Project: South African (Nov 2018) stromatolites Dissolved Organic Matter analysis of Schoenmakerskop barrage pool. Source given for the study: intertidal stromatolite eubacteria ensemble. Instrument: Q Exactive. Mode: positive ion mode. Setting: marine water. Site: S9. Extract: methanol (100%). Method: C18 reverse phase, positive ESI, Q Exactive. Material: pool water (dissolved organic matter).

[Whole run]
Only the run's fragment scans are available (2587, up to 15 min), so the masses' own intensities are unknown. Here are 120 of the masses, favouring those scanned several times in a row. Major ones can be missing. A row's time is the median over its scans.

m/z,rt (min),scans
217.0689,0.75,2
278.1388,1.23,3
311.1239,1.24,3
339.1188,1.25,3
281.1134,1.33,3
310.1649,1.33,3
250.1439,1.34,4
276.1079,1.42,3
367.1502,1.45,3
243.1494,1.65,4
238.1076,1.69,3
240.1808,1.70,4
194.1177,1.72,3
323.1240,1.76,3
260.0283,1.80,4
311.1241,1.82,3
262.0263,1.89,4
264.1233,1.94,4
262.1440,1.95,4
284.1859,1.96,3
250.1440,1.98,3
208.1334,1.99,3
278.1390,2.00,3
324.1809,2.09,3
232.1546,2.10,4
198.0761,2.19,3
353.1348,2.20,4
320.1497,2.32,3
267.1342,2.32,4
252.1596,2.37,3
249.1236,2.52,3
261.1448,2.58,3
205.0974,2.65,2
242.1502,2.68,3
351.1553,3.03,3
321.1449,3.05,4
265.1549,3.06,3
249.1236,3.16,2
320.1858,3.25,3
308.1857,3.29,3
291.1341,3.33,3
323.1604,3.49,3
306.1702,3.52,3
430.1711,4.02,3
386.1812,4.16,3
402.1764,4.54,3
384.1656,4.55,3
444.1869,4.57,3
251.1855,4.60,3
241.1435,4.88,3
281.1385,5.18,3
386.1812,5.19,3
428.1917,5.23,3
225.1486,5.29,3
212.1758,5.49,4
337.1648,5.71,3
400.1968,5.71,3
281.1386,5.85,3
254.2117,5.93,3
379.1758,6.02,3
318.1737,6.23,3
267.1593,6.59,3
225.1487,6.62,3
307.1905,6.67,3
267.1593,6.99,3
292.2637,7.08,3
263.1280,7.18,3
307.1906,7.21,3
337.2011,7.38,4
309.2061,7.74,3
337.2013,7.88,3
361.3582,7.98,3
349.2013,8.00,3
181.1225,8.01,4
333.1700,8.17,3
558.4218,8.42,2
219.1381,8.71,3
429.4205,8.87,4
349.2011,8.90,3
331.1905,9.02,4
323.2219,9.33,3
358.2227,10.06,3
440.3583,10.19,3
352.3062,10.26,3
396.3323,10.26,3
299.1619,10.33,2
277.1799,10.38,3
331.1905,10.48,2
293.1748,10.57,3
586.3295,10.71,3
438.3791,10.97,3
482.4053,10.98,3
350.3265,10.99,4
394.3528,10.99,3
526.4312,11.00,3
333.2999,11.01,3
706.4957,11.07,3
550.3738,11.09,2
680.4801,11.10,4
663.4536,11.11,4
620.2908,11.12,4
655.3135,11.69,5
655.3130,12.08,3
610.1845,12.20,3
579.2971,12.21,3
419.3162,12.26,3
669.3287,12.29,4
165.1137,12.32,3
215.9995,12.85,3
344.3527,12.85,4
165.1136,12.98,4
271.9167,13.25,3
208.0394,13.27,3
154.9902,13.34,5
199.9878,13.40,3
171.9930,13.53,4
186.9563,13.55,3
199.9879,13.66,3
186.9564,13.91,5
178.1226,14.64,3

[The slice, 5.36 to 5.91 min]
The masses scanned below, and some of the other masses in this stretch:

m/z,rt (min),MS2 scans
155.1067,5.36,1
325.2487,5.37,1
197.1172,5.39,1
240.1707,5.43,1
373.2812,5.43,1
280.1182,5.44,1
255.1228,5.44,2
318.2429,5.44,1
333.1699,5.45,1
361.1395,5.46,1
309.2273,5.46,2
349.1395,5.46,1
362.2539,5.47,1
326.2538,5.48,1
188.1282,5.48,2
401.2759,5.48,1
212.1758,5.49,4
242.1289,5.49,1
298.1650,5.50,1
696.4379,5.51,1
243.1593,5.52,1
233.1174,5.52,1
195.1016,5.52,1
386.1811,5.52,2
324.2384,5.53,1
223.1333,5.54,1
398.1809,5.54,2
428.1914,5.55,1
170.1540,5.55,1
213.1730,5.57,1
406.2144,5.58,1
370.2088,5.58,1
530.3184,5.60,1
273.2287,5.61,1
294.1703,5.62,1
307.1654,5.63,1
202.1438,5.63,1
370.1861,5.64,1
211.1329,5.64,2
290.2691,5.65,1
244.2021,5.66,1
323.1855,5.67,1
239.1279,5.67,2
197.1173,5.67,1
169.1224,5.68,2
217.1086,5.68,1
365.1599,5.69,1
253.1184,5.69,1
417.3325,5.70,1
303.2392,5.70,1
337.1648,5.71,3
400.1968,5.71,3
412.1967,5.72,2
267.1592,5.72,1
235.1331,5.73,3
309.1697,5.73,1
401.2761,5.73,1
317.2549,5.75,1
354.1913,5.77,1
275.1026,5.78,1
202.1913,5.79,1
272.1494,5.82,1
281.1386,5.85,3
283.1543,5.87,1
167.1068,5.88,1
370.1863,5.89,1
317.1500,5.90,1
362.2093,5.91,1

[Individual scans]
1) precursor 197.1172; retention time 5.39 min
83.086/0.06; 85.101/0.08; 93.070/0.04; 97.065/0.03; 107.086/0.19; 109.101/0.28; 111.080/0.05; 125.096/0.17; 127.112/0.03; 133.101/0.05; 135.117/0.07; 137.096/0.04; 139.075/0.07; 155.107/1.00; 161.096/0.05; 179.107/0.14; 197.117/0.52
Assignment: Composition C11H17O3+; not identified further. Estimated probability 1.00.
Peaks: 197.117 = C11H17O3+ precursor | 179.107 = C11H15O2+ (loss of H2O) | 161.096 = C11H13O+ (loss of 2 H2O) | 155.107 = C9H15O2+ (loss of C2H2O) | 139.075 = C8H11O2+ (loss of C3H6O) | 137.096 = C9H13O+ (loss of C2H4O2) | 135.117 = C10H15+ (loss of CH2O3) | 133.101 = C10H13+ (loss of CH2O2 + H2O) | 125.096 = C8H13O+ (loss of C3H4O2) | 111.080 = C7H11O+ (loss of C4H6O2) | 109.101 = C8H13+ (loss of C3H4O3) | 107.086 = C8H11+ (loss of C3H6O3) | 93.070 = C7H9+ (loss of C4H8O3) | 85.101 = C6H13+ (loss of C5H4O3) | 83.086 = C6H11+ (loss of C5H6O3)

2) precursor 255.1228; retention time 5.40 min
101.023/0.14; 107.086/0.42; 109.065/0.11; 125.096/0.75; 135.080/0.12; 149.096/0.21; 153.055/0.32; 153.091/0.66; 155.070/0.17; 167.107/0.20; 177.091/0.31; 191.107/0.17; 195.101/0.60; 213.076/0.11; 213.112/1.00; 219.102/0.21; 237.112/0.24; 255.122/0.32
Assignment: Likely formula C13H18O5 ([M+H]+, ion C13H19O5+). Estimated probability 0.77.
Peaks: 255.122 = C13H19O5+ precursor | 237.112 = C13H17O4+ (loss of H2O) | 219.102 = C13H15O3+ (loss of 2 H2O) | 213.112 = C11H17O4+ (loss of C2H2O) | 213.076 = C10H13O5+ (loss of C3H6) | 195.101 = C11H15O3+ (loss of C2H4O2) | 191.107 = C12H15O2+ (loss of CH2O2 + H2O) | 177.091 = C11H13O2+ (loss of C2H6O3) | 167.107 = C10H15O2+ (loss of C3H4O3) | 155.070 = C8H11O3+ (loss of C5H8O2) | 153.091 = C9H13O2+ (loss of C4H6O3) | 153.055 = C8H9O3+ (loss of C5H10O2) | 149.096 = C10H13O+ (loss of C3H6O4) | 135.080 = C9H11O+ (loss of C4H8O4) | 125.096 = C8H13O+ (loss of C5H6O4) | 109.065 = C7H9O+ (loss of C6H10O4) | 107.086 = C8H11+ (loss of C5H8O5) | 101.023 = C4H5O3+ (loss of C9H14O2)

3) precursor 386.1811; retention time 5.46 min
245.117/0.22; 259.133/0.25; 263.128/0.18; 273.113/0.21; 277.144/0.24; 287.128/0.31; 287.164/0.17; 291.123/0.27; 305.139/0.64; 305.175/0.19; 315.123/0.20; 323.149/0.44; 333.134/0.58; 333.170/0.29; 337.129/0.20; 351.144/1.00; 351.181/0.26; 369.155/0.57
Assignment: Likely formula C18H24O8 ([M+NH4]+, ion C18H28NO8+). Estimated probability 0.98.
Peaks: 369.155 = C18H25O8+ (loss of NH3) | 351.144 = C18H23O7+ (loss of H2O + NH3) | 337.129 = C17H21O7+ | 333.134 = C18H21O6+ (loss of 2 H2O + NH3) | 323.149 = C17H23O6+ (loss of CH5NO2) | 315.123 = C18H19O5+ | 305.139 = C17H21O5+ | 291.123 = C16H19O5+ | 287.128 = C17H19O4+ | 277.144 = C16H21O4+ (loss of C2H7NO4) | 273.113 = C16H17O4+ | 263.128 = C15H19O4+ (loss of C3H9NO4) | 259.133 = C16H19O3+ | 245.117 = C15H17O3+

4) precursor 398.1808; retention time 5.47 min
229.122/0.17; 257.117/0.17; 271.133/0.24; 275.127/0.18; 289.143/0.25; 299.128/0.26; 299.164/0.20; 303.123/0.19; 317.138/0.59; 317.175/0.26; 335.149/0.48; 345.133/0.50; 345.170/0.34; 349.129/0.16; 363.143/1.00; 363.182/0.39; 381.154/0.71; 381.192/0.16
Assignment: Composition C19H28NO8+; not identified further. Estimated probability 1.00.
Peaks: 381.154 = C19H25O8+ (loss of NH3) | 363.143 = C19H23O7+ (loss of H2O + NH3) | 349.129 = C18H21O7+ | 345.133 = C19H21O6+ (loss of 2 H2O + NH3) | 335.149 = C18H23O6+ (loss of CH5NO2) | 317.138 = C18H21O5+ | 303.123 = C17H19O5+ | 299.128 = C18H19O4+ | 289.143 = C17H21O4+ (loss of C2H7NO4) | 275.127 = C16H19O4+ (loss of C3H9NO4) | 271.133 = C17H19O3+ | 257.117 = C16H17O3+ | 229.122 = C15H17O2+ (loss of C4H11NO6)

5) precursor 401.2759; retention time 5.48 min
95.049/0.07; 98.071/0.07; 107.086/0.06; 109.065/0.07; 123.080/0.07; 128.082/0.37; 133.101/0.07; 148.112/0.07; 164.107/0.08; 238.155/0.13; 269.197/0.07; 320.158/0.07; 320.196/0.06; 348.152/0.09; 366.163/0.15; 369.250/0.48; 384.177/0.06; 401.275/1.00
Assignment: Likely formula C19H36N4O5 ([M+H]+, ion C19H37N4O5+). This scan alone may not settle the call. Estimated probability 0.82.
Peaks: 401.275 = C19H37N4O5+ precursor | 369.250 = C18H33N4O4+ (loss of CH4O) | 320.196 = C17H26N3O3+ | 269.197 = C13H25N4O2+ (loss of C6H12O3) | 238.155 = C12H20N3O2+ (loss of C7H17NO3) | 164.107 = C10H14NO+ | 148.112 = C10H14N+ | 133.101 = C10H13+ | 128.082 = C5H10N3O+ | 123.080 = C8H11O+ | 109.065 = C7H9O+ | 107.086 = C8H11+ | 98.071 = C4H8N3+ | 95.049 = C6H7O+

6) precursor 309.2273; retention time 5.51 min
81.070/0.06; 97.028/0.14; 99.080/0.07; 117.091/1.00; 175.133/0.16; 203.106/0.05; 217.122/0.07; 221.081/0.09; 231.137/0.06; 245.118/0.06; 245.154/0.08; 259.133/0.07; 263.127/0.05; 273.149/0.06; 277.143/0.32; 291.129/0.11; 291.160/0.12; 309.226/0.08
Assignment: Likely formula C15H32O6 ([M+H]+, ion C15H33O6+). Estimated probability 0.96.
Peaks: 309.226 = C15H33O6+ precursor | 175.133 = C9H19O3+ (loss of C6H14O3) | 117.091 = C6H13O2+ (loss of C9H20O4) | 99.080 = C6H11O+ | 97.028 = C5H5O2+ | 81.070 = C6H9+

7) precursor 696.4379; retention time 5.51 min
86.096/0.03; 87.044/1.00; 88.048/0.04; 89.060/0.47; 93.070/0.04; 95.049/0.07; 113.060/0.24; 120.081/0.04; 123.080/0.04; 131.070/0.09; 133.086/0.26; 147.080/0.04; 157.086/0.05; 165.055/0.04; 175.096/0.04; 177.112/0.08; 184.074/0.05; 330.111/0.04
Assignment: [M+NH4]+ of C30H62O16; best candidate, uncertain: HO-PEG15-OH, OCCOCCOCCOCCOCCOCCOCCOCCOCCOCCOCCOCCOCCOCCOCCO. Estimated probability 0.52.
Chance of each structure for C30H62O16 [M+NH4]+: 0.52 HO-PEG15-OH, OCCOCCOCCOCCOCCOCCOCCOCCOCCOCCOCCOCCOCCOCCOCCO | 0.03 COC(COCCOCCOCCOCCOCCOCCOCCOCCOCCOCCOCCOCCOCCO)OC (in silico) | 0.45 something else
Peaks: 177.112 = C8H17O4+ | 157.086 = C8H13O3+ | 133.086 = C6H13O3+ | 131.070 = C6H11O3+ | 113.060 = C6H9O2+ | 95.049 = C6H7O+ | 89.060 = C4H9O2+ | 87.044 = C4H7O2+

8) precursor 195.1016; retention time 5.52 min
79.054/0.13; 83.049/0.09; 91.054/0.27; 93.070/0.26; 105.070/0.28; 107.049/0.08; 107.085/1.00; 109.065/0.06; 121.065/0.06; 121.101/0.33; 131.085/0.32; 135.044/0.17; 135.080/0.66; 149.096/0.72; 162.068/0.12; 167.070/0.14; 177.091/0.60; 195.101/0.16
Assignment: Composition C11H15O3+; not identified further. Estimated probability 1.00.
Peaks: 195.101 = C11H15O3+ precursor | 177.091 = C11H13O2+ (loss of H2O) | 167.070 = C9H11O3+ (loss of C2H4) | 162.068 = C10H10O2+• | 149.096 = C10H13O+ (loss of CH2O2) | 135.080 = C9H11O+ (loss of C2H4O2) | 135.044 = C8H7O2+ (loss of C3H8O) | 131.085 = C10H11+ (loss of CH2O2 + H2O) | 121.101 = C9H13+ (loss of C2H2O3) | 121.065 = C8H9O+ (loss of C3H6O2) | 109.065 = C7H9O+ (loss of C4H6O2) | 107.085 = C8H11+ (loss of C3H4O3) | 107.049 = C7H7O+ (loss of C4H8O2) | 105.070 = C8H9+ (loss of C3H6O3) | 93.070 = C7H9+ (loss of C4H6O3) | 91.054 = C7H7+ (loss of C4H8O3) | 83.049 = C5H7O+ (loss of C6H8O2) | 79.054 = C6H7+ (loss of C5H8O3)

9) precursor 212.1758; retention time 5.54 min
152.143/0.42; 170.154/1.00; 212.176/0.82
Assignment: Likely formula C11H21N3O ([M+H]+, ion C11H22N3O+). Estimated probability 0.82.
Peaks: 212.176 = C11H22N3O+ precursor | 170.154 = C10H20NO+ (loss of CH2N2) | 152.143 = C10H18N+ (loss of CH4N2O)

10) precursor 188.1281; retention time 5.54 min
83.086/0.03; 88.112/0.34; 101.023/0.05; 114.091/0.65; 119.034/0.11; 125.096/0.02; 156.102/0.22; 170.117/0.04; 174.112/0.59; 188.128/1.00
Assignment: Likely formula C9H17NO3 ([M+H]+, ion C9H18NO3+). Estimated probability 0.93.
Chance of each structure for C9H17NO3 [M+H]+: 0.11 methyl 3-(3-methylbutylamino)-3-oxopropanoate, COC(=O)CC(=O)NCCC(C)C | 0.89 something else
Peaks: 188.128 = C9H18NO3+ precursor | 174.112 = C8H16NO3+ (loss of CH2) | 170.117 = C9H16NO2+ (loss of H2O) | 156.102 = C8H14NO2+ (loss of CH4O) | 114.091 = C6H12NO+ (loss of C3H6O2) | 101.023 = C4H5O3+ (loss of C5H13N) | 88.112 = C5H14N+ (loss of C4H4O3)

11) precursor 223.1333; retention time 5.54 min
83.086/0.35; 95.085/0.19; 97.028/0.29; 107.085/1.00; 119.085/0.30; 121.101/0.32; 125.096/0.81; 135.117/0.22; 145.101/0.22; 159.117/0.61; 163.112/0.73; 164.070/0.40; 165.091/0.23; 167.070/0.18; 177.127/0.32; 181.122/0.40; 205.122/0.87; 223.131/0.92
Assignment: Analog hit: 2-(6-hydroxy-6-methyloctyl)-2H-furan-5-one | CCC(C)(O)CCCCCC1C=CC(=O)O1 | [M+H-H2O]+ | delta +13.9793 | +O -H2. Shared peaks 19, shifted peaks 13. Ion formula C13H19O3+. Treat the relationship as a lead only.
Peaks: 223.131 = C13H19O3+ precursor | 205.122 = C13H17O2+ (loss of H2O) | 177.127 = C12H17O+ (loss of CH2O2) | 167.070 = C9H11O3+ (loss of C4H8) | 163.112 = C11H15O+ (loss of C2H4O2) | 145.101 = C11H13+ (loss of C2H6O3) | 135.117 = C10H15+ (loss of C3H4O3) | 125.096 = C8H13O+ (loss of C5H6O2) | 121.101 = C9H13+ (loss of C4H6O3) | 119.085 = C9H11+ (loss of C4H8O3) | 107.085 = C8H11+ (loss of C5H8O3) | 97.028 = C5H5O2+ (loss of C8H14O) | 95.085 = C7H11+ (loss of C6H8O3) | 83.086 = C6H11+ (loss of C7H8O3)

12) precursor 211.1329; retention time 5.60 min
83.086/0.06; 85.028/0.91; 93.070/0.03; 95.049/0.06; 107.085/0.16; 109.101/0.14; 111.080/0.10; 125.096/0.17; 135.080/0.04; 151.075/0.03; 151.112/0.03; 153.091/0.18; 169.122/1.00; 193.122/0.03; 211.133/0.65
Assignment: Composition C12H19O3+; not identified further. Estimated probability 1.00.
Peaks: 211.133 = C12H19O3+ precursor | 169.122 = C10H17O2+ (loss of C2H2O) | 153.091 = C9H13O2+ (loss of C3H6O) | 135.080 = C9H11O+ (loss of C3H8O2) | 125.096 = C8H13O+ (loss of C4H6O2) | 111.080 = C7H11O+ (loss of C5H8O2) | 109.101 = C8H13+ (loss of C4H6O3) | 107.085 = C8H11+ (loss of C4H8O3) | 95.049 = C6H7O+ (loss of C6H12O2) | 85.028 = C4H5O2+ (loss of C8H14O) | 83.086 = C6H11+ (loss of C6H8O3)

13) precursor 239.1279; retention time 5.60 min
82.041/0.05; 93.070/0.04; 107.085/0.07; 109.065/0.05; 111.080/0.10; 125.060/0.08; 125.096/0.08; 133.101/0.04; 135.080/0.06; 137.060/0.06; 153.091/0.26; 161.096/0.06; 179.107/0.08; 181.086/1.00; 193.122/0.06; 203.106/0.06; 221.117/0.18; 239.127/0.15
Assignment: Composition C13H19O4+; not identified further. Estimated probability 1.00.
Peaks: 239.127 = C13H19O4+ precursor | 221.117 = C13H17O3+ (loss of H2O) | 203.106 = C13H15O2+ (loss of 2 H2O) | 193.122 = C12H17O2+ (loss of CH2O2) | 181.086 = C10H13O3+ (loss of C3H6O) | 179.107 = C11H15O2+ (loss of C2H4O2) | 161.096 = C11H13O+ (loss of C2H6O3) | 153.091 = C9H13O2+ (loss of C4H6O2) | 137.060 = C8H9O2+ (loss of C5H10O2) | 135.080 = C9H11O+ (loss of C4H8O3) | 133.101 = C10H13+ (loss of C3H6O4) | 125.096 = C8H13O+ (loss of C5H6O3) | 125.060 = C7H9O2+ (loss of C6H10O2) | 111.080 = C7H11O+ (loss of C6H8O3) | 109.065 = C7H9O+ (loss of C6H10O3) | 107.085 = C8H11+ (loss of C5H8O4) | 93.070 = C7H9+ (loss of C6H10O4)

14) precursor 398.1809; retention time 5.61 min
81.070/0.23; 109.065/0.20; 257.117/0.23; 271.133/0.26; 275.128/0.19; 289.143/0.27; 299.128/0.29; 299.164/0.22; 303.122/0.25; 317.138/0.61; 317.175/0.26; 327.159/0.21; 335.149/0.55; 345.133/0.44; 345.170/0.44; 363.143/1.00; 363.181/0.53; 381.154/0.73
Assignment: Likely formula C19H24O8 ([M+NH4]+, ion C19H28NO8+). Estimated probability 0.95.
Peaks: 381.154 = C19H25O8+ (loss of NH3) | 363.143 = C19H23O7+ (loss of H2O + NH3) | 345.133 = C19H21O6+ (loss of 2 H2O + NH3) | 335.149 = C18H23O6+ (loss of CH5NO2) | 317.138 = C18H21O5+ | 303.122 = C17H19O5+ | 299.128 = C18H19O4+ | 289.143 = C17H21O4+ (loss of C2H7NO4) | 275.128 = C16H19O4+ (loss of C3H9NO4) | 271.133 = C17H19O3+ | 257.117 = C16H17O3+ | 109.065 = C7H9O+ | 81.070 = C6H9+

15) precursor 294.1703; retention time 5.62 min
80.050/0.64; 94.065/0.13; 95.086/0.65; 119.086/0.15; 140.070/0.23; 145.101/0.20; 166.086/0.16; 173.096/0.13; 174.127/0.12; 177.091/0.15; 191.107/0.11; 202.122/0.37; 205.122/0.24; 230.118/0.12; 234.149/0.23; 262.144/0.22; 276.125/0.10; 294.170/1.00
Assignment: Composition C16H24NO4+; not identified further. Estimated probability 0.99.
Peaks: 294.170 = C16H24NO4+ precursor | 262.144 = C15H20NO3+ (loss of CH4O) | 234.149 = C14H20NO2+ (loss of C2H4O2) | 230.118 = C14H16NO2+ | 205.122 = C13H17O2+ (loss of C3H7NO2) | 202.122 = C13H16NO+ (loss of C3H8O3) | 191.107 = C12H15O2+ (loss of C4H9NO2) | 177.091 = C11H13O2+ (loss of C5H11NO2) | 174.127 = C12H16N+ (loss of C4H8O4) | 173.096 = C12H13O+ (loss of C4H11NO3) | 166.086 = C9H12NO2+ (loss of C7H12O2) | 145.101 = C11H13+ (loss of C5H11NO4) | 140.070 = C7H10NO2+ (loss of C9H14O2) | 119.086 = C9H11+ (loss of C7H13NO4) | 95.086 = C7H11+ (loss of C9H13NO4) | 94.065 = C6H8N+ | 80.050 = C5H6N+

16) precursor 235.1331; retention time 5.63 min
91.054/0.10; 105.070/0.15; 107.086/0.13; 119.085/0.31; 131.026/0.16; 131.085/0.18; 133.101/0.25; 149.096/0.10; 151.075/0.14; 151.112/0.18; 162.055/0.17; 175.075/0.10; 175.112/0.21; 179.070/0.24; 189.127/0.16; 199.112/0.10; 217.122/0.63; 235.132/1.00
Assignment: Composition C14H19O3+; not identified further. Estimated probability 1.00.
Peaks: 235.132 = C14H19O3+ precursor | 217.122 = C14H17O2+ (loss of H2O) | 199.112 = C14H15O+ (loss of 2 H2O) | 189.127 = C13H17O+ (loss of CH2O2) | 179.070 = C10H11O3+ (loss of C4H8) | 175.112 = C12H15O+ (loss of C2H4O2) | 175.075 = C11H11O2+ (loss of C3H8O) | 151.112 = C10H15O+ (loss of C4H4O2) | 151.075 = C9H11O2+ (loss of C5H8O) | 149.096 = C10H13O+ (loss of C4H6O2) | 133.101 = C10H13+ (loss of C4H6O3) | 131.085 = C10H11+ (loss of C4H8O3) | 119.085 = C9H11+ (loss of C5H8O3) | 107.086 = C8H11+ (loss of C6H8O3) | 105.070 = C8H9+ (loss of C6H10O3) | 91.054 = C7H7+ (loss of C7H12O3)

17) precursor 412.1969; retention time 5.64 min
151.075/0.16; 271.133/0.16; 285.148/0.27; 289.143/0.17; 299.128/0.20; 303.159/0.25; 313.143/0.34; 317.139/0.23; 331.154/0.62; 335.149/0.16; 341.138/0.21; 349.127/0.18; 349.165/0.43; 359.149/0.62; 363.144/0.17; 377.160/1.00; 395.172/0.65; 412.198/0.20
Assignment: Likely formula C20H26O8 ([M+NH4]+, ion C20H30NO8+). Estimated probability 0.98.
Peaks: 412.198 = C20H30NO8+ precursor | 377.160 = C20H25O7+ (loss of H2O + NH3) | 363.144 = C19H23O7+ | 359.149 = C20H23O6+ (loss of 2 H2O + NH3) | 349.165 = C19H25O6+ (loss of CH5NO2) | 349.127 = C18H21O7+ | 341.138 = C20H21O5+ | 335.149 = C18H23O6+ (loss of C2H7NO2) | 331.154 = C19H23O5+ | 317.139 = C18H21O5+ | 313.143 = C19H21O4+ | 303.159 = C18H23O4+ (loss of C2H7NO4) | 299.128 = C18H19O4+ | 289.143 = C17H21O4+ (loss of C3H9NO4) | 285.148 = C18H21O3+ | 271.133 = C17H19O3+ | 151.075 = C9H11O2+

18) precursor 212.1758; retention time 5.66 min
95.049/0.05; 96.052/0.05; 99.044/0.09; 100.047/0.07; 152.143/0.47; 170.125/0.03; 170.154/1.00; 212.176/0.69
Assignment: Best ion formula, uncertain: C11H22N3O+. Estimated probability 0.65.
Peaks: 212.176 = C11H22N3O+ precursor | 170.154 = C10H20NO+ (loss of CH2N2) | 152.143 = C10H18N+ (loss of CH4N2O) | 95.049 = C6H7O+ (loss of C5H15N3)

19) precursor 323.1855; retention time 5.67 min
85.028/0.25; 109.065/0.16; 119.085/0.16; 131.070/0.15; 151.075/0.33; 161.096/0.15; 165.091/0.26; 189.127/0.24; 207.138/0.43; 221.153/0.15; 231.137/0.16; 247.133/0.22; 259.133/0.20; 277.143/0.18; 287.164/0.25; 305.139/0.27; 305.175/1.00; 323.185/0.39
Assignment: Likely formula C18H26O5 ([M+H]+, ion C18H27O5+). Estimated probability 0.87.
Peaks: 323.185 = C18H27O5+ precursor | 305.175 = C18H25O4+ (loss of H2O) | 287.164 = C18H23O3+ (loss of 2 H2O) | 277.143 = C16H21O4+ (loss of C2H6O) | 259.133 = C16H19O3+ | 247.133 = C15H19O3+ (loss of C3H8O2) | 231.137 = C15H19O2+ (loss of C3H8O3) | 221.153 = C14H21O2+ (loss of C4H6O3) | 207.138 = C13H19O2+ (loss of C5H8O3) | 189.127 = C13H17O+ (loss of C5H10O4) | 165.091 = C10H13O2+ (loss of C8H14O3) | 161.096 = C11H13O+ (loss of C7H14O4) | 151.075 = C9H11O2+ (loss of C9H16O3) | 131.070 = C6H11O3+ (loss of C12H16O2) | 119.085 = C9H11+ | 109.065 = C7H9O+ | 85.028 = C4H5O2+

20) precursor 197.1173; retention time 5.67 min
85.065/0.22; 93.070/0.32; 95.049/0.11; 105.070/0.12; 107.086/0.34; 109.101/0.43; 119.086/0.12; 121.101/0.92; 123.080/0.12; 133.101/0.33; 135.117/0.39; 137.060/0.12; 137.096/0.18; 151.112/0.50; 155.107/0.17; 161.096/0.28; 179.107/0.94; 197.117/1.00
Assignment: Composition C11H17O3+; not identified further. Estimated probability 1.00.
Peaks: 197.117 = C11H17O3+ precursor | 179.107 = C11H15O2+ (loss of H2O) | 161.096 = C11H13O+ (loss of 2 H2O) | 155.107 = C9H15O2+ (loss of C2H2O) | 151.112 = C10H15O+ (loss of CH2O2) | 137.096 = C9H13O+ (loss of C2H4O2) | 137.060 = C8H9O2+ (loss of C3H8O) | 135.117 = C10H15+ (loss of CH2O3) | 133.101 = C10H13+ (loss of CH2O2 + H2O) | 123.080 = C8H11O+ (loss of C3H6O2) | 121.101 = C9H13+ (loss of C2H4O3) | 119.086 = C9H11+ (loss of C2H6O3) | 109.101 = C8H13+ (loss of C3H4O3) | 107.086 = C8H11+ (loss of C3H6O3) | 105.070 = C8H9+ (loss of C3H8O3) | 95.049 = C6H7O+ (loss of C5H10O2) | 93.070 = C7H9+ (loss of C4H8O3) | 85.065 = C5H9O+ (loss of C6H8O2)

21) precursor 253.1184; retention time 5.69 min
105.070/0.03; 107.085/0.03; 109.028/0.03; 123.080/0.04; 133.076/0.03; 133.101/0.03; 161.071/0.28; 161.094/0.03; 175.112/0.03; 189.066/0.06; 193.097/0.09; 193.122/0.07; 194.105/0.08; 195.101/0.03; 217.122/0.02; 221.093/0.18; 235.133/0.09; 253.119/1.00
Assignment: Likely formula C12H16N2O4 ([M+H]+, ion C12H17N2O4+). Estimated probability 0.79.
Peaks: 253.119 = C12H17N2O4+ precursor | 221.093 = C11H13N2O3+ (loss of CH4O) | 194.105 = C10H14N2O2+• | 193.097 = C10H13N2O2+ (loss of C2H4O2) | 189.066 = C10H9N2O2+ | 161.071 = C9H9N2O+ (loss of C3H8O3) | 133.101 = C10H13+ (loss of C2H4N2O4) | 133.076 = C8H9N2+ (loss of C4H8O4) | 123.080 = C8H11O+ (loss of C4H6N2O3) | 109.028 = C6H5O2+ (loss of C6H12N2O2) | 107.085 = C8H11+ (loss of C4H6N2O4) | 105.070 = C8H9+ (loss of C4H8N2O4)

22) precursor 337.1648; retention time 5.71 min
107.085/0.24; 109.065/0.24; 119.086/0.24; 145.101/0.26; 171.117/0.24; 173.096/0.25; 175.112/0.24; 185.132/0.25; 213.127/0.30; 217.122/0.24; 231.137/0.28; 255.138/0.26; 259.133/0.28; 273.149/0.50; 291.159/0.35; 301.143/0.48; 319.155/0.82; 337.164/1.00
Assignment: Composition C18H25O6+; not identified further. Estimated probability 1.00.
Peaks: 337.164 = C18H25O6+ precursor | 319.155 = C18H23O5+ (loss of H2O) | 301.143 = C18H21O4+ (loss of 2 H2O) | 291.159 = C17H23O4+ (loss of CH2O2) | 273.149 = C17H21O3+ (loss of CH2O2 + H2O) | 259.133 = C16H19O3+ (loss of C2H6O3) | 255.138 = C17H19O2+ | 231.137 = C15H19O2+ (loss of C3H6O4) | 217.122 = C14H17O2+ (loss of C4H8O4) | 213.127 = C15H17O+ (loss of C3H8O5) | 185.132 = C14H17+ (loss of C4H8O6) | 175.112 = C12H15O+ (loss of C6H10O5) | 173.096 = C12H13O+ (loss of C6H12O5) | 171.117 = C13H15+ (loss of C5H10O6) | 145.101 = C11H13+ (loss of C7H12O6) | 119.086 = C9H11+ | 109.065 = C7H9O+ | 107.085 = C8H11+

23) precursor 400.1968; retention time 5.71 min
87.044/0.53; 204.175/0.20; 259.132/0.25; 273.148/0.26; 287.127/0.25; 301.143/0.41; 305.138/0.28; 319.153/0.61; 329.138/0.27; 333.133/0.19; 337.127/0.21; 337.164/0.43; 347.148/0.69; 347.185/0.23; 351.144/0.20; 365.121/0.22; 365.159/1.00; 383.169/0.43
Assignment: Composition C19H30NO8+; not identified further. Estimated probability 1.00.
Peaks: 383.169 = C19H27O8+ (loss of NH3) | 365.159 = C19H25O7+ (loss of H2O + NH3) | 351.144 = C18H23O7+ | 347.148 = C19H23O6+ (loss of 2 H2O + NH3) | 337.164 = C18H25O6+ (loss of CH5NO2) | 333.133 = C18H21O6+ | 329.138 = C19H21O5+ | 319.153 = C18H23O5+ | 305.138 = C17H21O5+ | 301.143 = C18H21O4+ | 287.127 = C17H19O4+ | 273.148 = C17H21O3+ | 259.132 = C16H19O3+ | 204.175 = C14H22N+ (loss of C5H8O8) | 87.044 = C4H7O2+

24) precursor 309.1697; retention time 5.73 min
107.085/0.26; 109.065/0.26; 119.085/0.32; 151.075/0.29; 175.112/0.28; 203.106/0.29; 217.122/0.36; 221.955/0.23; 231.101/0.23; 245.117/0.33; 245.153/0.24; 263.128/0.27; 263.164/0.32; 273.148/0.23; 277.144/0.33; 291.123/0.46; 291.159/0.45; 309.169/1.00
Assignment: Composition C17H25O5+; not identified further. Estimated probability 0.97.
Peaks: 309.169 = C17H25O5+ precursor | 291.159 = C17H23O4+ (loss of H2O) | 273.148 = C17H21O3+ (loss of 2 H2O) | 263.164 = C16H23O3+ (loss of CH2O2) | 263.128 = C15H19O4+ (loss of C2H6O) | 245.153 = C16H21O2+ (loss of CH2O2 + H2O) | 245.117 = C15H17O3+ | 231.101 = C14H15O3+ | 217.122 = C14H17O2+ (loss of C3H8O3) | 203.106 = C13H15O2+ (loss of C4H10O3) | 175.112 = C12H15O+ (loss of C5H10O4) | 151.075 = C9H11O2+ (loss of C8H14O3) | 119.085 = C9H11+ (loss of C8H14O5) | 109.065 = C7H9O+ | 107.085 = C8H11+

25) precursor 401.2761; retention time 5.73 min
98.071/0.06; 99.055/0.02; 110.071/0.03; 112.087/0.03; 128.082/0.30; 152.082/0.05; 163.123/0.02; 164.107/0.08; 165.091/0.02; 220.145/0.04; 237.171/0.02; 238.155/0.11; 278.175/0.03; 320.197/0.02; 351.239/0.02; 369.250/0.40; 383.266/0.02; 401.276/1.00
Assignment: Likely formula C19H36N4O5 ([M+H]+, ion C19H37N4O5+). Estimated probability 0.88.
Peaks: 401.276 = C19H37N4O5+ precursor | 383.266 = C19H35N4O4+ (loss of H2O) | 369.250 = C18H33N4O4+ (loss of CH4O) | 351.239 = C18H31N4O3+ | 320.197 = C17H26N3O3+ | 278.175 = C16H24NO3+ | 238.155 = C12H20N3O2+ (loss of C7H17NO3) | 237.171 = C12H21N4O+ (loss of C7H16O4) | 220.145 = C12H18N3O+ | 165.091 = C10H13O2+ | 164.107 = C10H14NO+ | 163.123 = C10H15N2+ | 152.082 = C7H10N3O+ | 128.082 = C5H10N3O+ | 112.087 = C5H10N3+ | 110.071 = C5H8N3+ | 99.055 = C4H7N2O+ | 98.071 = C4H8N3+

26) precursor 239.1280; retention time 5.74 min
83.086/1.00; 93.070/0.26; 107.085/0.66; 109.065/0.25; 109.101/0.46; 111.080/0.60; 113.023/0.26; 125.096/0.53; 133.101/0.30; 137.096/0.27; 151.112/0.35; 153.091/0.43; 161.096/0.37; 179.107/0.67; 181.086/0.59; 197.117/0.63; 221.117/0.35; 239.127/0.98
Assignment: Composition C13H19O4+; not identified further. This scan alone may not settle the call. Estimated probability 0.96.
Peaks: 239.127 = C13H19O4+ precursor | 221.117 = C13H17O3+ (loss of H2O) | 197.117 = C11H17O3+ (loss of C2H2O) | 181.086 = C10H13O3+ (loss of C3H6O) | 179.107 = C11H15O2+ (loss of C2H4O2) | 161.096 = C11H13O+ (loss of C2H6O3) | 153.091 = C9H13O2+ (loss of C4H6O2) | 151.112 = C10H15O+ (loss of C3H4O3) | 137.096 = C9H13O+ (loss of C4H6O3) | 133.101 = C10H13+ (loss of C3H6O4) | 125.096 = C8H13O+ (loss of C5H6O3) | 113.023 = C5H5O3+ (loss of C8H14O) | 111.080 = C7H11O+ (loss of C6H8O3) | 109.101 = C8H13+ (loss of C5H6O4) | 109.065 = C7H9O+ (loss of C6H10O3) | 107.085 = C8H11+ (loss of C5H8O4) | 93.070 = C7H9+ (loss of C6H10O4) | 83.086 = C6H11+ (loss of C7H8O4)

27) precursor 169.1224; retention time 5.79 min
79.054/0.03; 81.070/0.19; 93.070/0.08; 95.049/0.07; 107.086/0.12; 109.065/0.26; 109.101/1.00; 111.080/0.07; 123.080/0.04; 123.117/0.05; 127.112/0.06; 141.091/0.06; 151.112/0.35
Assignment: Composition C10H17O2+; not identified further. Estimated probability 1.00.
Peaks: 151.112 = C10H15O+ (loss of H2O) | 141.091 = C8H13O2+ (loss of C2H4) | 127.112 = C8H15O+ (loss of C2H2O) | 123.117 = C9H15+ (loss of CH2O2) | 111.080 = C7H11O+ (loss of C3H6O) | 109.101 = C8H13+ (loss of C2H4O2) | 109.065 = C7H9O+ (loss of C3H8O) | 107.086 = C8H11+ (loss of C2H6O2) | 95.049 = C6H7O+ (loss of C4H10O) | 93.070 = C7H9+ (loss of C3H8O2) | 81.070 = C6H9+ (loss of C4H8O2)

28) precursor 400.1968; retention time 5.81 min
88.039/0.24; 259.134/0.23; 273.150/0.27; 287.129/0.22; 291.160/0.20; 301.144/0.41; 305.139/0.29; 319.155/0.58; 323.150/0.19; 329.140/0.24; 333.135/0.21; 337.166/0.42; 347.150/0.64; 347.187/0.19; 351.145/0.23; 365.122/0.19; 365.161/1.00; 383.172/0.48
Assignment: Composition C19H30NO8+; not identified further.

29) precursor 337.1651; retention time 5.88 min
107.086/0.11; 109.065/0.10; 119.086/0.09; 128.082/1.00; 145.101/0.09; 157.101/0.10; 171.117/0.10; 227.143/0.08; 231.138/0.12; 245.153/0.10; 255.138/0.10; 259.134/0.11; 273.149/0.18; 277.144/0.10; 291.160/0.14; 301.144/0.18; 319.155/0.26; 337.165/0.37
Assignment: Likely formula C18H24O6 ([M+H]+, ion C18H25O6+).

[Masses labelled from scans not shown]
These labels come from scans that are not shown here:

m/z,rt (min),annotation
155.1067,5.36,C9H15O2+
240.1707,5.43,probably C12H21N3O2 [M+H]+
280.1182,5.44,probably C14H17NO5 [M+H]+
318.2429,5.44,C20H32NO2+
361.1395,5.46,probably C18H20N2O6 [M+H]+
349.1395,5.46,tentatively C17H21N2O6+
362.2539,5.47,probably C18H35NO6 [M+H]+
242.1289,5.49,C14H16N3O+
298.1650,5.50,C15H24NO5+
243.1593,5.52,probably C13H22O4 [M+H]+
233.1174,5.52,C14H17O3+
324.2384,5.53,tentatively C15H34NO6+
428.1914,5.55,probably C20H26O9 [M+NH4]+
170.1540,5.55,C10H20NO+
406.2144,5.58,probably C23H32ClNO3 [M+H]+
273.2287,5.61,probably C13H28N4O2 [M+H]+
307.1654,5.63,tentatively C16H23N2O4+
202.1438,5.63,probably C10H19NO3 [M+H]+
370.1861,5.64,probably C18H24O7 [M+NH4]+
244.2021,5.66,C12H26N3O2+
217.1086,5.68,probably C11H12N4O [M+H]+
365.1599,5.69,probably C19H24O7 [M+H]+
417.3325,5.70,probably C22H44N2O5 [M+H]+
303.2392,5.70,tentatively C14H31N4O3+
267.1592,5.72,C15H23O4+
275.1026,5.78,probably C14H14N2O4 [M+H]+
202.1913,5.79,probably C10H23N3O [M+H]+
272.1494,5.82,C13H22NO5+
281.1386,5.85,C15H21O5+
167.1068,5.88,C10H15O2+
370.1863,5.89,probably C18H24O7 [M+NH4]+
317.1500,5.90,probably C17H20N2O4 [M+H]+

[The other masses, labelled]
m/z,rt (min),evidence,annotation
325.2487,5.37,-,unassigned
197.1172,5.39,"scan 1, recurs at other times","C11H17O3+ (perhaps background, or a peak's tail)"
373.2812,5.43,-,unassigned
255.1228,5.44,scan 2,probably C13H18O5 [M+H]+
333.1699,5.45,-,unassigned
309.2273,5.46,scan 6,probably C15H32O6 [M+H]+
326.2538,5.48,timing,probably [M+NH4]+ of the molecule that gives 309.2273 (C15H32O6)
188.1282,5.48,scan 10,probably C9H17NO3 [M+H]+
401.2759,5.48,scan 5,probably C19H36N4O5 [M+H]+
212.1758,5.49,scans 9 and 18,probably C11H21N3O [M+H]+
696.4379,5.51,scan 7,"tentatively HO-PEG15-OH, C30H62O16 [M+NH4]+, usually a lab contaminant"
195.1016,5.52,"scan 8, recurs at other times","C11H15O3+ (perhaps background, or a peak's tail)"
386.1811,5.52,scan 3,probably C18H24O8 [M+NH4]+
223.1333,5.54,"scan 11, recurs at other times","C13H19O3+ (perhaps background, or a peak's tail)"
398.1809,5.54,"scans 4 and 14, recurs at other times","probably C19H24O8 [M+NH4]+ (perhaps background, or a peak's tail)"
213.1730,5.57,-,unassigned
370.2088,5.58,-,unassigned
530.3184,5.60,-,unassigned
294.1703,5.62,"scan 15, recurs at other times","C16H24NO4+ (perhaps background, or a peak's tail)"
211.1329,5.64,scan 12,C12H19O3+
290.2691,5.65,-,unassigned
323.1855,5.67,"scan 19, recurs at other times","probably C18H26O5 [M+H]+ (perhaps background, or a peak's tail)"
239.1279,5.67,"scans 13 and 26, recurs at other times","C13H19O4+ (perhaps background, or a peak's tail)"
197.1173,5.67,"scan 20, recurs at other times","C11H17O3+ (perhaps background, or a peak's tail)"
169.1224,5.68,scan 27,C10H17O2+
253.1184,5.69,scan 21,probably C12H16N2O4 [M+H]+
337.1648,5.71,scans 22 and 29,probably C18H24O6 [M+H]+
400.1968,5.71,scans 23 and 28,C19H30NO8+
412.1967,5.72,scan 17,probably C20H26O8 [M+NH4]+
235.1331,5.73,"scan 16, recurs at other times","C14H19O3+ (perhaps background, or a peak's tail)"
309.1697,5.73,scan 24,C17H25O5+
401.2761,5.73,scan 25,probably C19H36N4O5 [M+H]+
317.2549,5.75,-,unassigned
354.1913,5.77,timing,probably [M+NH4]+ of the molecule that gives 337.1648 (C18H24O6)
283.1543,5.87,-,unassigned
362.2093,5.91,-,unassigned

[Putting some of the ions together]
- At 5.46 min, 2 masses probably come from one molecule, C15H32O6: 309.2273 [M+H]+ and 326.2538 [M+NH4]+.
- At 5.71 min, 2 masses probably come from one molecule, C18H24O6: 337.1648 [M+H]+ and 354.1913 [M+NH4]+.